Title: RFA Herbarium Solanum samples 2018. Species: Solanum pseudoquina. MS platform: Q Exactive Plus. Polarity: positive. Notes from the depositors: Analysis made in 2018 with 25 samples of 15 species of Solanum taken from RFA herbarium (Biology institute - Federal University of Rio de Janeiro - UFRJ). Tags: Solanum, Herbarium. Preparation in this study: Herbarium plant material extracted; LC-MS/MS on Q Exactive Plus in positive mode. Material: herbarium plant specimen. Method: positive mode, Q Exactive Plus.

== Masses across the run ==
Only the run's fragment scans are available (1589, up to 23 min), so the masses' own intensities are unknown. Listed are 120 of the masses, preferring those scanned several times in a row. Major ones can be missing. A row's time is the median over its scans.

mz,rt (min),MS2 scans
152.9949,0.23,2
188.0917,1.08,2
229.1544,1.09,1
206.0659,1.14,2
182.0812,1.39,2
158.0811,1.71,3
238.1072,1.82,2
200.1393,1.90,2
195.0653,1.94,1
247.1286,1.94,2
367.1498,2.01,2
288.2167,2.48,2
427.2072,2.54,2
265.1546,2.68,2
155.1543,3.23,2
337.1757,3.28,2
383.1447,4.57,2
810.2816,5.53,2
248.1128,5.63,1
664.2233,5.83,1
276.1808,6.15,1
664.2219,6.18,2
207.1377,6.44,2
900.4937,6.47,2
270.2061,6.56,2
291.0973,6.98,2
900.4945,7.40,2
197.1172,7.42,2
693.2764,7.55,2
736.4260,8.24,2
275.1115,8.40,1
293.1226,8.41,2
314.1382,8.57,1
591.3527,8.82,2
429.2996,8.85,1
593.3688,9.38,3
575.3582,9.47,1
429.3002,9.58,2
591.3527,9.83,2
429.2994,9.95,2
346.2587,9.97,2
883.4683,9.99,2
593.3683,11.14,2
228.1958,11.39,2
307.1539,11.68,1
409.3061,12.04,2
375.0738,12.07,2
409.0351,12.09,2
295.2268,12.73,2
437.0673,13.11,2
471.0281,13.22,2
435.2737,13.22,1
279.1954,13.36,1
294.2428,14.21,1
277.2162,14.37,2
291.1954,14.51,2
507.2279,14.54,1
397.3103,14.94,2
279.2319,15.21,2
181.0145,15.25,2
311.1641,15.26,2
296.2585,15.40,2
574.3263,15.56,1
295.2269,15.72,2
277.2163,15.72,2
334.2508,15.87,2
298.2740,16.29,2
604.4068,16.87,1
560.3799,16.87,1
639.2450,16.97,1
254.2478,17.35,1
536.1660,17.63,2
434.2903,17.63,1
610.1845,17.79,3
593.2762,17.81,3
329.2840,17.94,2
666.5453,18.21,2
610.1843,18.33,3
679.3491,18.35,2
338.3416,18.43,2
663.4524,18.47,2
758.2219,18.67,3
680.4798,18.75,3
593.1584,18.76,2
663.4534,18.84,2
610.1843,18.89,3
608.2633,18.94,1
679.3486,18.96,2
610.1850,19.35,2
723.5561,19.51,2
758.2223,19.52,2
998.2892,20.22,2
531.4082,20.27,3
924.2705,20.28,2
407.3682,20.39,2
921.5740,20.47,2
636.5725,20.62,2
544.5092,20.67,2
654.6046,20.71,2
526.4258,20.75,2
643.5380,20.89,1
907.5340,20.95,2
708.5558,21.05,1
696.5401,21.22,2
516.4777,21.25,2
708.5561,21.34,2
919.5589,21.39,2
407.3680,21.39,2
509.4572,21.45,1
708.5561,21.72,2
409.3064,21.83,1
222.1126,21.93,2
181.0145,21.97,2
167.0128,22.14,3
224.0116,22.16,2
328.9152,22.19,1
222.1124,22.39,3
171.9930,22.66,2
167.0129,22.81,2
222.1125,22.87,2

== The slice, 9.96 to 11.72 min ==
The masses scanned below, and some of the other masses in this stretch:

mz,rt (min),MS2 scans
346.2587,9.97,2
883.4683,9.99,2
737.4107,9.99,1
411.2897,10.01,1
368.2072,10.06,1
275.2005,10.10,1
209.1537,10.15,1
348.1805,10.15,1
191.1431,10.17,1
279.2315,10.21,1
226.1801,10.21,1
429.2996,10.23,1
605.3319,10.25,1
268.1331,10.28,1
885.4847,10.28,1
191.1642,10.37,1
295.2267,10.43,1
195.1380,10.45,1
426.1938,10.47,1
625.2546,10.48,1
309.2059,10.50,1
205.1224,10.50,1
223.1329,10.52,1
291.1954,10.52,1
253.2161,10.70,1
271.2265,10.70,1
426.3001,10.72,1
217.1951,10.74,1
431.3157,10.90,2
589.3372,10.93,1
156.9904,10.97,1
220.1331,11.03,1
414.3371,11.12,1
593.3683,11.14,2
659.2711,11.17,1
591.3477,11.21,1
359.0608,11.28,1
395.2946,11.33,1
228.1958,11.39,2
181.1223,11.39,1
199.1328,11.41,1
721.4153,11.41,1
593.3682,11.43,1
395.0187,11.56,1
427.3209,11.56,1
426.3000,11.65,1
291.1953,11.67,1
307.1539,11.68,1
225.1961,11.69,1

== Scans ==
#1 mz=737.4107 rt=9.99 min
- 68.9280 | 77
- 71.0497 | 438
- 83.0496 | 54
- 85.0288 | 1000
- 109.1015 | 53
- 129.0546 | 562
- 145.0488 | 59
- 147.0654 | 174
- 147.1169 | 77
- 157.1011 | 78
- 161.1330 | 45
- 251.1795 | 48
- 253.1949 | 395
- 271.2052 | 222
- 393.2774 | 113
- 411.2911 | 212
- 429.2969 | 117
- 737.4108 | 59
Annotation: Composition C39H61O13+; not identified further. Likely class: Steroids and steroid derivatives.
Peak assignments: 71.0497 C4H7O+ | 83.0496 C5H7O+ | 85.0288 C4H5O2+ | 109.1015 C8H13+ | 129.0546 C6H9O3+ | 145.0488 C6H9O4+ | 147.0654 C6H11O4+ | 147.1169 C11H15+ | 157.1011 C12H13+ | 161.1330 C12H17+ | 251.1795 C19H23+ | 253.1949 C19H25+ | 271.2052 C19H27O+ | 737.4108 C39H61O13+ (precursor)

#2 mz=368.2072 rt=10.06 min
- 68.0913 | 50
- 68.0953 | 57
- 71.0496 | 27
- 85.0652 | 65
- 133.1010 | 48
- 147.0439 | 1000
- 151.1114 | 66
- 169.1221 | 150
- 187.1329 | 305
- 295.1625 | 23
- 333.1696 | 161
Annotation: Best ion formula, uncertain: C19H30NO6+.
Peak assignments: 85.0652 C5H9O+ | 133.1010 C10H13+ | 147.0439 C9H7O2+ | 151.1114 C10H15O+ | 169.1221 C10H17O2+ | 187.1329 C10H19O3+ | 333.1696 C19H25O5+ (loss of H2O + NH3)

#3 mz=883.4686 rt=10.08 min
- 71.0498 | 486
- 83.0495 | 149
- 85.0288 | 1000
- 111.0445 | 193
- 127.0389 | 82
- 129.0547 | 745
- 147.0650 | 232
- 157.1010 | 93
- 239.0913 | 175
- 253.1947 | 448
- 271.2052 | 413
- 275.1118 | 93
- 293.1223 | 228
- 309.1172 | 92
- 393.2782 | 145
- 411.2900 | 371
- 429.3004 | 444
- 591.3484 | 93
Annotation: Likely formula C45H70O17 ([M+H]+, ion C45H71O17+). Likely class: Steroids and steroid derivatives.
Peak assignments: 71.0498 C4H7O+ | 83.0495 C5H7O+ | 85.0288 C4H5O2+ | 111.0445 C6H7O2+ | 127.0389 C6H7O3+ | 129.0547 C6H9O3+ | 147.0650 C6H11O4+ | 157.1010 C12H13+ | 239.0913 C12H15O5+ | 253.1947 C19H25+ | 271.2052 C19H27O+ | 275.1118 C12H19O7+ | 293.1223 C12H21O8+ | 309.1172 C12H21O9+ | 393.2782 C27H37O2+ | 411.2900 C27H39O3+ | 429.3004 C27H41O4+

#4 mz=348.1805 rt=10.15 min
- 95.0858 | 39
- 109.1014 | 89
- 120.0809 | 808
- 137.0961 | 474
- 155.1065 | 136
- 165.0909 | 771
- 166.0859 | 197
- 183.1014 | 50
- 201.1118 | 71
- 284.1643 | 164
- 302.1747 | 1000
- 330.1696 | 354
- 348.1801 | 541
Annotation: Likely formula C19H25NO5 ([M+H]+, ion C19H26NO5+).
Structure candidates for C19H25NO5 [M+H]+, most likely first: CC(C(=O)O)C1CCC(C(=O)NC(Cc2ccccc2)C(=O)O)CC1 (0.11) | something else (0.89)
Peak assignments: 109.1014 C8H13+ | 120.0809 C8H10N+ | 137.0961 C9H13O+ | 155.1065 C9H15O2+ | 165.0909 C10H13O2+ | 166.0859 C9H12NO2+ | 183.1014 C10H15O3+ | 201.1118 C10H17O4+ | 284.1643 C18H22NO2+ (loss of CH2O2 + H2O) | 302.1747 C18H24NO3+ (loss of CH2O2) | 330.1696 C19H24NO4+ (loss of H2O) | 348.1801 C19H26NO5+ (precursor)

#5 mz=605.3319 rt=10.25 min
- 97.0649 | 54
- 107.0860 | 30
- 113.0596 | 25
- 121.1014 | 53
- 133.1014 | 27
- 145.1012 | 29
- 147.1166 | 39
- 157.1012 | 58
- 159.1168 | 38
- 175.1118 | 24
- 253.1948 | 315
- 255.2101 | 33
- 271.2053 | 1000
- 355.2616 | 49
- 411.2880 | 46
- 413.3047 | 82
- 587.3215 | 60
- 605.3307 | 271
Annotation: Composition C33H49O10+; not identified further.
Structure candidates for C33H48O10 [M+H]+, most likely first: CC1CCC2(OC1)OC1CC3C4CC=C5CC(OC(=O)C(O)C(O)(CC(=O)O)C(=O)O)CCC5(C)C4CCC3(C)C1C2C (0.07) | CC1CCC2(OC1)OC1CC3C4CC=C5CC(OC(=O)CC(O)(C(=O)O)C(O)C(=O)O)CCC5(C)C4CCC3(C)C1C2C (0.06) | something else (0.87)
Peak assignments: 97.0649 C6H9O+ | 121.1014 C9H13+ | 157.1012 C12H13+ | 253.1948 C19H25+ | 271.2053 C19H27O+ | 413.3047 C27H41O3+ | 587.3215 C33H47O9+ (loss of H2O) | 605.3307 C33H49O10+ (precursor)

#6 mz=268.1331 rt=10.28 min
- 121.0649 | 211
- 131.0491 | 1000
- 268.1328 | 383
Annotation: Composition C17H18NO2+; not identified further.
Peak assignments: 121.0649 C8H9O+ | 131.0491 C9H7O+ | 268.1328 C17H18NO2+ (precursor)

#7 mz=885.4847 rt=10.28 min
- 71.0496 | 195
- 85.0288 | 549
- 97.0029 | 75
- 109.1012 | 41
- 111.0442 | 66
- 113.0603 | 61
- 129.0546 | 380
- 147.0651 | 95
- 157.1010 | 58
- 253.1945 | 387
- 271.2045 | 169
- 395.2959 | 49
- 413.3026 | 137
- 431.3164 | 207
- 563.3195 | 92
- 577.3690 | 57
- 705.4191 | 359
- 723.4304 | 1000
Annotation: Likely formula C45H72O17 ([M+H]+, ion C45H73O17+).
Structure candidates for C45H72O17 [M+H]+, most likely first: CC1COC2(CC1O)OC1CC3C4CC=C5CC(OC6OC(CO)C(OC7OC(C)C(O)C(O)C7O)C(O)C6OC6OC(C)C(O)C(O)C6O)CCC5(C)C4CCC3(C)C1C2C (0.07) | Spirostane + 1O, -2H, O-Hex-dHex-dHex, CC1CCC2(OC1O)OC1CC3C4CC=C5CC(OC6OC(CO)C(OC7OC(C)C(O)C(O)C7O)C(O)C6OC6OC(C)C(O)C(O)C6O)CCC5(C)C4CCC3(C)C1C2C (0.06) | something else (0.87)
Peak assignments: 71.0496 C4H7O+ | 85.0288 C4H5O2+ | 109.1012 C8H13+ | 111.0442 C6H7O2+ | 113.0603 C6H9O2+ | 129.0546 C6H9O3+ | 147.0651 C6H11O4+ | 157.1010 C12H13+ | 253.1945 C19H25+ | 431.3164 C27H43O4+ | 705.4191 C39H61O11+ | 723.4304 C39H63O12+

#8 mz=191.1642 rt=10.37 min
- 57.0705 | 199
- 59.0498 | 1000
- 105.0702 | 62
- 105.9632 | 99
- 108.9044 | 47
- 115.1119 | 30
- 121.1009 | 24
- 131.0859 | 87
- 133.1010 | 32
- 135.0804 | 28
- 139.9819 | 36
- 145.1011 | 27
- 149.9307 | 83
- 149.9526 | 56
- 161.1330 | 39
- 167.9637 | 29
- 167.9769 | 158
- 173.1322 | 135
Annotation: Likely formula C10H22O3 ([M+H]+, ion C10H23O3+). Likely class: Organooxygen compounds.
Structure candidates for C10H22O3 [M+H]+, most likely first: 1-(1-butoxypropan-2-yloxy)propan-2-ol, CCCCOCC(C)OCC(C)O (0.21) | 3-(3-butoxypropoxy)propan-1-ol, CCCCOCCCOCCCO (in silico) (0.05) | 2-(2-butoxypropoxy)propan-1-ol, CCCCOC(C)COC(C)CO (0.04) | something else (0.70)
Peak assignments: 57.0705 C4H9+ | 59.0498 C3H7O+

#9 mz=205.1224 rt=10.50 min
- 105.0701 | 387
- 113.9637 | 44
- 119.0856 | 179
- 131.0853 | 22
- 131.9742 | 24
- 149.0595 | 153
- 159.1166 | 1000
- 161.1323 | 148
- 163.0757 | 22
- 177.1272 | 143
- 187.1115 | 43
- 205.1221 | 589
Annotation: Composition C13H17O2+; not identified further.
Peak assignments: 105.0701 C8H9+ | 119.0856 C9H11+ (loss of C4H6O2) | 149.0595 C9H9O2+ (loss of C4H8) | 159.1166 C12H15+ (loss of CH2O2) | 161.1323 C12H17+ (loss of CO2) | 177.1272 C12H17O+ (loss of CO) | 187.1115 C13H15O+ (loss of H2O) | 205.1221 C13H17O2+ (precursor)

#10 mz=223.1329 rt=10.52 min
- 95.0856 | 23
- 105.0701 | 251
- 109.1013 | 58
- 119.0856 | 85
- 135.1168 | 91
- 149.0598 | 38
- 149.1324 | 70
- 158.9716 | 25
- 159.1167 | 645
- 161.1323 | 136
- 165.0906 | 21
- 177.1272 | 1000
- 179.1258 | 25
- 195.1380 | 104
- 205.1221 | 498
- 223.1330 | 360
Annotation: Likely formula C13H18O3 ([M+H]+, ion C13H19O3+).
Peak assignments: 105.0701 C8H9+ | 109.1013 C8H13+ | 119.0856 C9H11+ | 135.1168 C10H15+ (loss of C3H4O3) | 149.1324 C11H17+ (loss of C2H2O3) | 159.1167 C12H15+ (loss of CH2O2 + H2O) | 161.1323 C12H17+ (loss of CH2O3) | 177.1272 C12H17O+ (loss of CH2O2) | 195.1380 C12H19O2+ (loss of CO) | 205.1221 C13H17O2+ (loss of H2O) | 223.1330 C13H19O3+ (precursor)

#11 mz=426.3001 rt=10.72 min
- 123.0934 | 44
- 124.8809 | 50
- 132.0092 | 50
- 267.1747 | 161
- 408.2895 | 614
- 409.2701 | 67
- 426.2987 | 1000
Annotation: Composition C27H40NO3+; not identified further.
Peak assignments: 267.1747 C19H23O+ | 408.2895 C27H38NO2+ (loss of H2O) | 426.2987 C27H40NO3+ (precursor)

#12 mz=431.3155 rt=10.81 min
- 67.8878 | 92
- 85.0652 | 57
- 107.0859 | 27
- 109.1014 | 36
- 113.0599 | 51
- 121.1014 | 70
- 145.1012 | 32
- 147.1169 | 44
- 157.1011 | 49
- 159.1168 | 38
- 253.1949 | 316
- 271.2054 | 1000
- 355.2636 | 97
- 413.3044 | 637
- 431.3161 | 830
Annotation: Composition C27H43O4+; not identified further. Likely class: Steroids and steroid derivatives.
Peak assignments: 85.0652 C5H9O+ | 113.0599 C6H9O2+ | 121.1014 C9H13+ | 147.1169 C11H15+ | 157.1011 C12H13+ | 253.1949 C19H25+ | 271.2054 C19H27O+ | 355.2636 C24H35O2+ (loss of C3H8O2) | 413.3044 C27H41O3+ (loss of H2O) | 431.3161 C27H43O4+ (precursor)

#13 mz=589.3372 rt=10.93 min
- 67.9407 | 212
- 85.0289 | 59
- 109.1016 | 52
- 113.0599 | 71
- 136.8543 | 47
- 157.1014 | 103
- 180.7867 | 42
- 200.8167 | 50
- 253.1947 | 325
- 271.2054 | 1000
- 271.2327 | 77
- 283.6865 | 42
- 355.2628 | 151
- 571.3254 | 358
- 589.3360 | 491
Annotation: Composition C33H49O9+; not identified further.
Peak assignments: 85.0289 C4H5O2+ | 109.1016 C8H13+ | 113.0599 C6H9O2+ | 157.1014 C12H13+ | 253.1947 C19H25+ | 271.2054 C19H27O+ | 355.2628 C24H35O2+ | 571.3254 C33H47O8+ (loss of H2O) | 589.3360 C33H49O9+ (precursor)

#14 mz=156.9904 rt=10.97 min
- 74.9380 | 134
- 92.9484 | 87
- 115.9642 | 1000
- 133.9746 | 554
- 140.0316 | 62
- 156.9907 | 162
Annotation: Reads as inorganic or metal-containing ion.

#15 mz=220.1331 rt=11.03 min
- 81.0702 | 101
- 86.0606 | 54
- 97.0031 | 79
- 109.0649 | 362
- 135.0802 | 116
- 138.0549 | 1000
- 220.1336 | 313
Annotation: Best ion formula, uncertain: C13H18NO2+. The call may need more than this one scan.
Peak assignments: 81.0702 C6H9+ | 86.0606 C4H8NO+ | 109.0649 C7H9O+ | 135.0802 C9H11O+ (loss of C4H7NO) | 138.0549 C7H8NO2+ (loss of C6H10) | 220.1336 C13H18NO2+ (precursor)

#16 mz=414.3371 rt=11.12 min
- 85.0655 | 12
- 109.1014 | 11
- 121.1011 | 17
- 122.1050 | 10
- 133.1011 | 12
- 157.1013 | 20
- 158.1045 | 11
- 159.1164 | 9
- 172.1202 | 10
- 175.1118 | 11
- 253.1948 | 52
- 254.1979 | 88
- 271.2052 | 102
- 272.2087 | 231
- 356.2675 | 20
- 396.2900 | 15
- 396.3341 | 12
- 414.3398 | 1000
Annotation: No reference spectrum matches. No formula scored well. By mass alone: 157.1013 C12H13+, 133.1011 C10H13+, 121.1011 C9H13+.

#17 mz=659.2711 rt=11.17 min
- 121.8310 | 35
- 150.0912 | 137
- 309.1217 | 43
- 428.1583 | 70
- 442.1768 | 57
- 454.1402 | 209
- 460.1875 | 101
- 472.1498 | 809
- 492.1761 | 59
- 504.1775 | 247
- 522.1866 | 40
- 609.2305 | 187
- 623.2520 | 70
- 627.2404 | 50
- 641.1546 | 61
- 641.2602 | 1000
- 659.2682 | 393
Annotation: Likely formula C35H38N4O9 ([M+H]+, ion C35H39N4O9+).
Peak assignments: 150.0912 C9H12NO+ | 442.1768 C26H24N3O4+ | 454.1402 C26H20N3O5+ | 460.1875 C26H26N3O5+ | 472.1498 C26H22N3O6+ | 492.1761 C26H26N3O7+ | 504.1775 C27H26N3O7+ | 623.2520 C35H35N4O7+ (loss of 2 H2O) | 641.2602 C35H37N4O8+ (loss of H2O) | 659.2682 C35H39N4O9+ (precursor)

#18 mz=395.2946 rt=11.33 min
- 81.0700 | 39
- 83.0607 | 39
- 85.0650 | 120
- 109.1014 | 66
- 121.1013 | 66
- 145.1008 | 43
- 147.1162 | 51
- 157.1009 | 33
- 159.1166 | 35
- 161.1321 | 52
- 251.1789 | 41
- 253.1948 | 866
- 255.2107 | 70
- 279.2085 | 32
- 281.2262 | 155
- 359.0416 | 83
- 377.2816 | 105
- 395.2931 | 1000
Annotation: Composition C27H39O2+; not identified further.
Peak assignments: 81.0700 C6H9+ | 85.0650 C5H9O+ | 109.1014 C8H13+ | 121.1013 C9H13+ | 145.1008 C11H13+ | 147.1162 C11H15+ | 159.1166 C12H15+ | 161.1321 C12H17+ | 251.1789 C19H23+ | 253.1948 C19H25+ | 255.2107 C19H27+ | 281.2262 C21H29+ | 395.2931 C27H39O2+ (precursor)

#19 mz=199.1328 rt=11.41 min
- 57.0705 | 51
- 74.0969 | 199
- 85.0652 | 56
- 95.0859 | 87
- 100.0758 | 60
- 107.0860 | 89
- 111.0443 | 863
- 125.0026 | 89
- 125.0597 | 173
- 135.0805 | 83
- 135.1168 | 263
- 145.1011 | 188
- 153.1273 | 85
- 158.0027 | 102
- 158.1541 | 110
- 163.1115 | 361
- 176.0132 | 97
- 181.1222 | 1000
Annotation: Composition C11H19O3+; not identified further.
Peak assignments: 57.0705 C4H9+ | 85.0652 C5H9O+ | 95.0859 C7H11+ | 107.0860 C8H11+ (loss of C3H8O3) | 111.0443 C6H7O2+ (loss of C5H12O) | 125.0597 C7H9O2+ (loss of C4H10O) | 135.0805 C9H11O+ | 135.1168 C10H15+ (loss of CH2O2 + H2O) | 145.1011 C11H13+ (loss of 3 H2O) | 153.1273 C10H17O+ (loss of CH2O2) | 163.1115 C11H15O+ (loss of 2 H2O) | 181.1222 C11H17O2+ (loss of H2O)

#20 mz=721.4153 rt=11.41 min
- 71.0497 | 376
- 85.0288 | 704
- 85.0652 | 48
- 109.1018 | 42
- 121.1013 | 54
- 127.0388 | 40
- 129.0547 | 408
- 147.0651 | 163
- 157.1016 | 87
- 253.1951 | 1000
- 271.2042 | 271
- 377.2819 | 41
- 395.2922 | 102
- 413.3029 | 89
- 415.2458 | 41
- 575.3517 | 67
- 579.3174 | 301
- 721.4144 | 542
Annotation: Likely formula C39H60O12 ([M+H]+, ion C39H61O12+).
Peak assignments: 71.0497 C4H7O+ | 85.0288 C4H5O2+ | 85.0652 C5H9O+ | 109.1018 C8H13+ | 121.1013 C9H13+ | 127.0388 C6H7O3+ | 129.0547 C6H9O3+ | 147.0651 C6H11O4+ | 157.1016 C12H13+ | 253.1951 C19H25+ | 579.3174 C31H47O10+ | 721.4144 C39H61O12+ (precursor)

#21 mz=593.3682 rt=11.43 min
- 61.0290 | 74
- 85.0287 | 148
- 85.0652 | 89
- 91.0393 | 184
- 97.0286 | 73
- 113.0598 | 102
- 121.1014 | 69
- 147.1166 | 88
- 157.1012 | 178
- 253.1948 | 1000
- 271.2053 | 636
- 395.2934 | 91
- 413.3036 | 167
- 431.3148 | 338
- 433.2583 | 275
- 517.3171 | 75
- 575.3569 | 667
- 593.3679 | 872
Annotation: Composition C33H53O9+; not identified further.
Peak assignments: 61.0290 C2H5O2+ | 85.0287 C4H5O2+ | 85.0652 C5H9O+ | 91.0393 C3H7O3+ | 97.0286 C5H5O2+ | 113.0598 C6H9O2+ | 121.1014 C9H13+ | 147.1166 C11H15+ | 157.1012 C12H13+ | 253.1948 C19H25+ | 271.2053 C19H27O+ | 395.2934 C27H39O2+ | 431.3148 C27H43O4+ | 433.2583 C25H37O6+ | 517.3171 C30H45O7+ (loss of C3H8O2) | 575.3569 C33H51O8+ (loss of H2O) | 593.3679 C33H53O9+ (precursor)

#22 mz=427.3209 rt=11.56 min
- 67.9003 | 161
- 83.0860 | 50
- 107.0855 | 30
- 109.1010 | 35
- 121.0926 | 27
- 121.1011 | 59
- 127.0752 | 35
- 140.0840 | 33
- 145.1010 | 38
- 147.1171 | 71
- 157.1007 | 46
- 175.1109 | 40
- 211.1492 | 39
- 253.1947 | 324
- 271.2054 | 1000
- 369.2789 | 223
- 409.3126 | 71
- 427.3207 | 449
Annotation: Composition C28H43O3+; not identified further. Likely class: Steroids and steroid derivatives.
Peak assignments: 83.0860 C6H11+ | 121.1011 C9H13+ | 147.1171 C11H15+ | 157.1007 C12H13+ | 253.1947 C19H25+ | 271.2054 C19H27O+ | 369.2789 C25H37O2+ (loss of C3H6O) | 427.3207 C28H43O3+ (precursor)

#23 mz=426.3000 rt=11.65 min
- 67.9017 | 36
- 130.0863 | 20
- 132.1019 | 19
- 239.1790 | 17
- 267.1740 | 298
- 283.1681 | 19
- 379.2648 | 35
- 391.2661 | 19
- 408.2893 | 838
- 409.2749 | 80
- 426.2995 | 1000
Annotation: Composition C27H40NO3+; not identified further.
Peak assignments: 267.1740 C19H23O+ | 408.2893 C27H38NO2+ (loss of H2O) | 409.2749 C27H37O3+ (loss of NH3) | 426.2995 C27H40NO3+ (precursor)

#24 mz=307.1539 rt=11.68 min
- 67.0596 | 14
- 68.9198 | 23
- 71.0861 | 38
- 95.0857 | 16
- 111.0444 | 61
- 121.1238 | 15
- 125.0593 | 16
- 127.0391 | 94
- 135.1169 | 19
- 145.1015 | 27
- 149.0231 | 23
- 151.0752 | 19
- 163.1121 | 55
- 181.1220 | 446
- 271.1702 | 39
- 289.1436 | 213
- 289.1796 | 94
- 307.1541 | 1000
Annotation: Likely formula C17H22O5 ([M+H]+, ion C17H23O5+).
Peak assignments: 71.0861 C5H11+ | 111.0444 C6H7O2+ | 127.0391 C6H7O3+ | 135.1169 C10H15+ | 145.1015 C11H13+ | 149.0231 C8H5O3+ | 151.0752 C9H11O2+ | 163.1121 C11H15O+ | 181.1220 C11H17O2+ | 289.1436 C17H21O4+ (loss of H2O) | 307.1541 C17H23O5+ (precursor)

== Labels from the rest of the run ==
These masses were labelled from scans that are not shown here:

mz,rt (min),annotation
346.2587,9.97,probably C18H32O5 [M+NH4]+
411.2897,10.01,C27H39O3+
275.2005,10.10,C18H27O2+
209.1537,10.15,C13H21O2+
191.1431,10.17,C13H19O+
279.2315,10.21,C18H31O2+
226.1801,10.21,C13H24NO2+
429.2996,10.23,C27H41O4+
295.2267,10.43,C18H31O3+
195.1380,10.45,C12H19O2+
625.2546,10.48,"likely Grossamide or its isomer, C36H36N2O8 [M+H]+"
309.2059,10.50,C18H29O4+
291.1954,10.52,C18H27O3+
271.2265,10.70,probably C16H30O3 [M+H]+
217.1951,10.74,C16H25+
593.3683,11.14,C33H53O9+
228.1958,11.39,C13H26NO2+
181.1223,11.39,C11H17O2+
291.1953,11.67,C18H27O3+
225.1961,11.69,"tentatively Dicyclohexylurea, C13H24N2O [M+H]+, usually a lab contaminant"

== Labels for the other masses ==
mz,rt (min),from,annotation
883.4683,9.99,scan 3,probably C45H70O17 [M+H]+
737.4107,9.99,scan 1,C39H61O13+
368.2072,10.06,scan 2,tentatively C19H30NO6+
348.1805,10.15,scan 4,probably C19H25NO5 [M+H]+
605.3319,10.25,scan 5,C33H49O10+
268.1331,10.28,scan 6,C17H18NO2+
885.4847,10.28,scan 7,probably C45H72O17 [M+H]+
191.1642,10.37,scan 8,probably C10H22O3 [M+H]+
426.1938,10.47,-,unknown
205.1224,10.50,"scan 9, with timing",probably [M+H-H2O]+ of the molecule that gives 223.1329 (C13H18O3)
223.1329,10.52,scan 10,probably C13H18O3 [M+H]+
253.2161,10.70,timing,probably [M+H-H2O]+ of the molecule that gives 271.2265 (C16H30O3)
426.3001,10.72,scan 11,C27H40NO3+
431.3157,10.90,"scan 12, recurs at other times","C27H43O4+ (perhaps background, or a peak's tail)"
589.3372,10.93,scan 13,C33H49O9+
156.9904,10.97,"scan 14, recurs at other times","probably an inorganic or metal-containing ion (perhaps background, or a peak's tail)"
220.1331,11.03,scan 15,tentatively C13H18NO2+
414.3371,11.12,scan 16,unknown
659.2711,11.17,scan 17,probably C35H38N4O9 [M+H]+
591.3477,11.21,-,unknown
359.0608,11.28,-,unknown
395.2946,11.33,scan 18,C27H39O2+
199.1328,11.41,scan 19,C11H19O3+
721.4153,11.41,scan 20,probably C39H60O12 [M+H]+
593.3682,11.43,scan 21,C33H53O9+
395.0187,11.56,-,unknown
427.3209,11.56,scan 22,C28H43O3+
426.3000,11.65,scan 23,C27H40NO3+
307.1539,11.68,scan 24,probably C17H22O5 [M+H]+

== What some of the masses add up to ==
- At 10.52 min, 2 masses probably come from one molecule, C13H18O3: 223.1329 [M+H]+ and 205.1224 [M+H-H2O]+.
- At 10.70 min, 2 masses probably come from one molecule, C16H30O3: 271.2265 [M+H]+ and 253.2161 [M+H-H2O]+.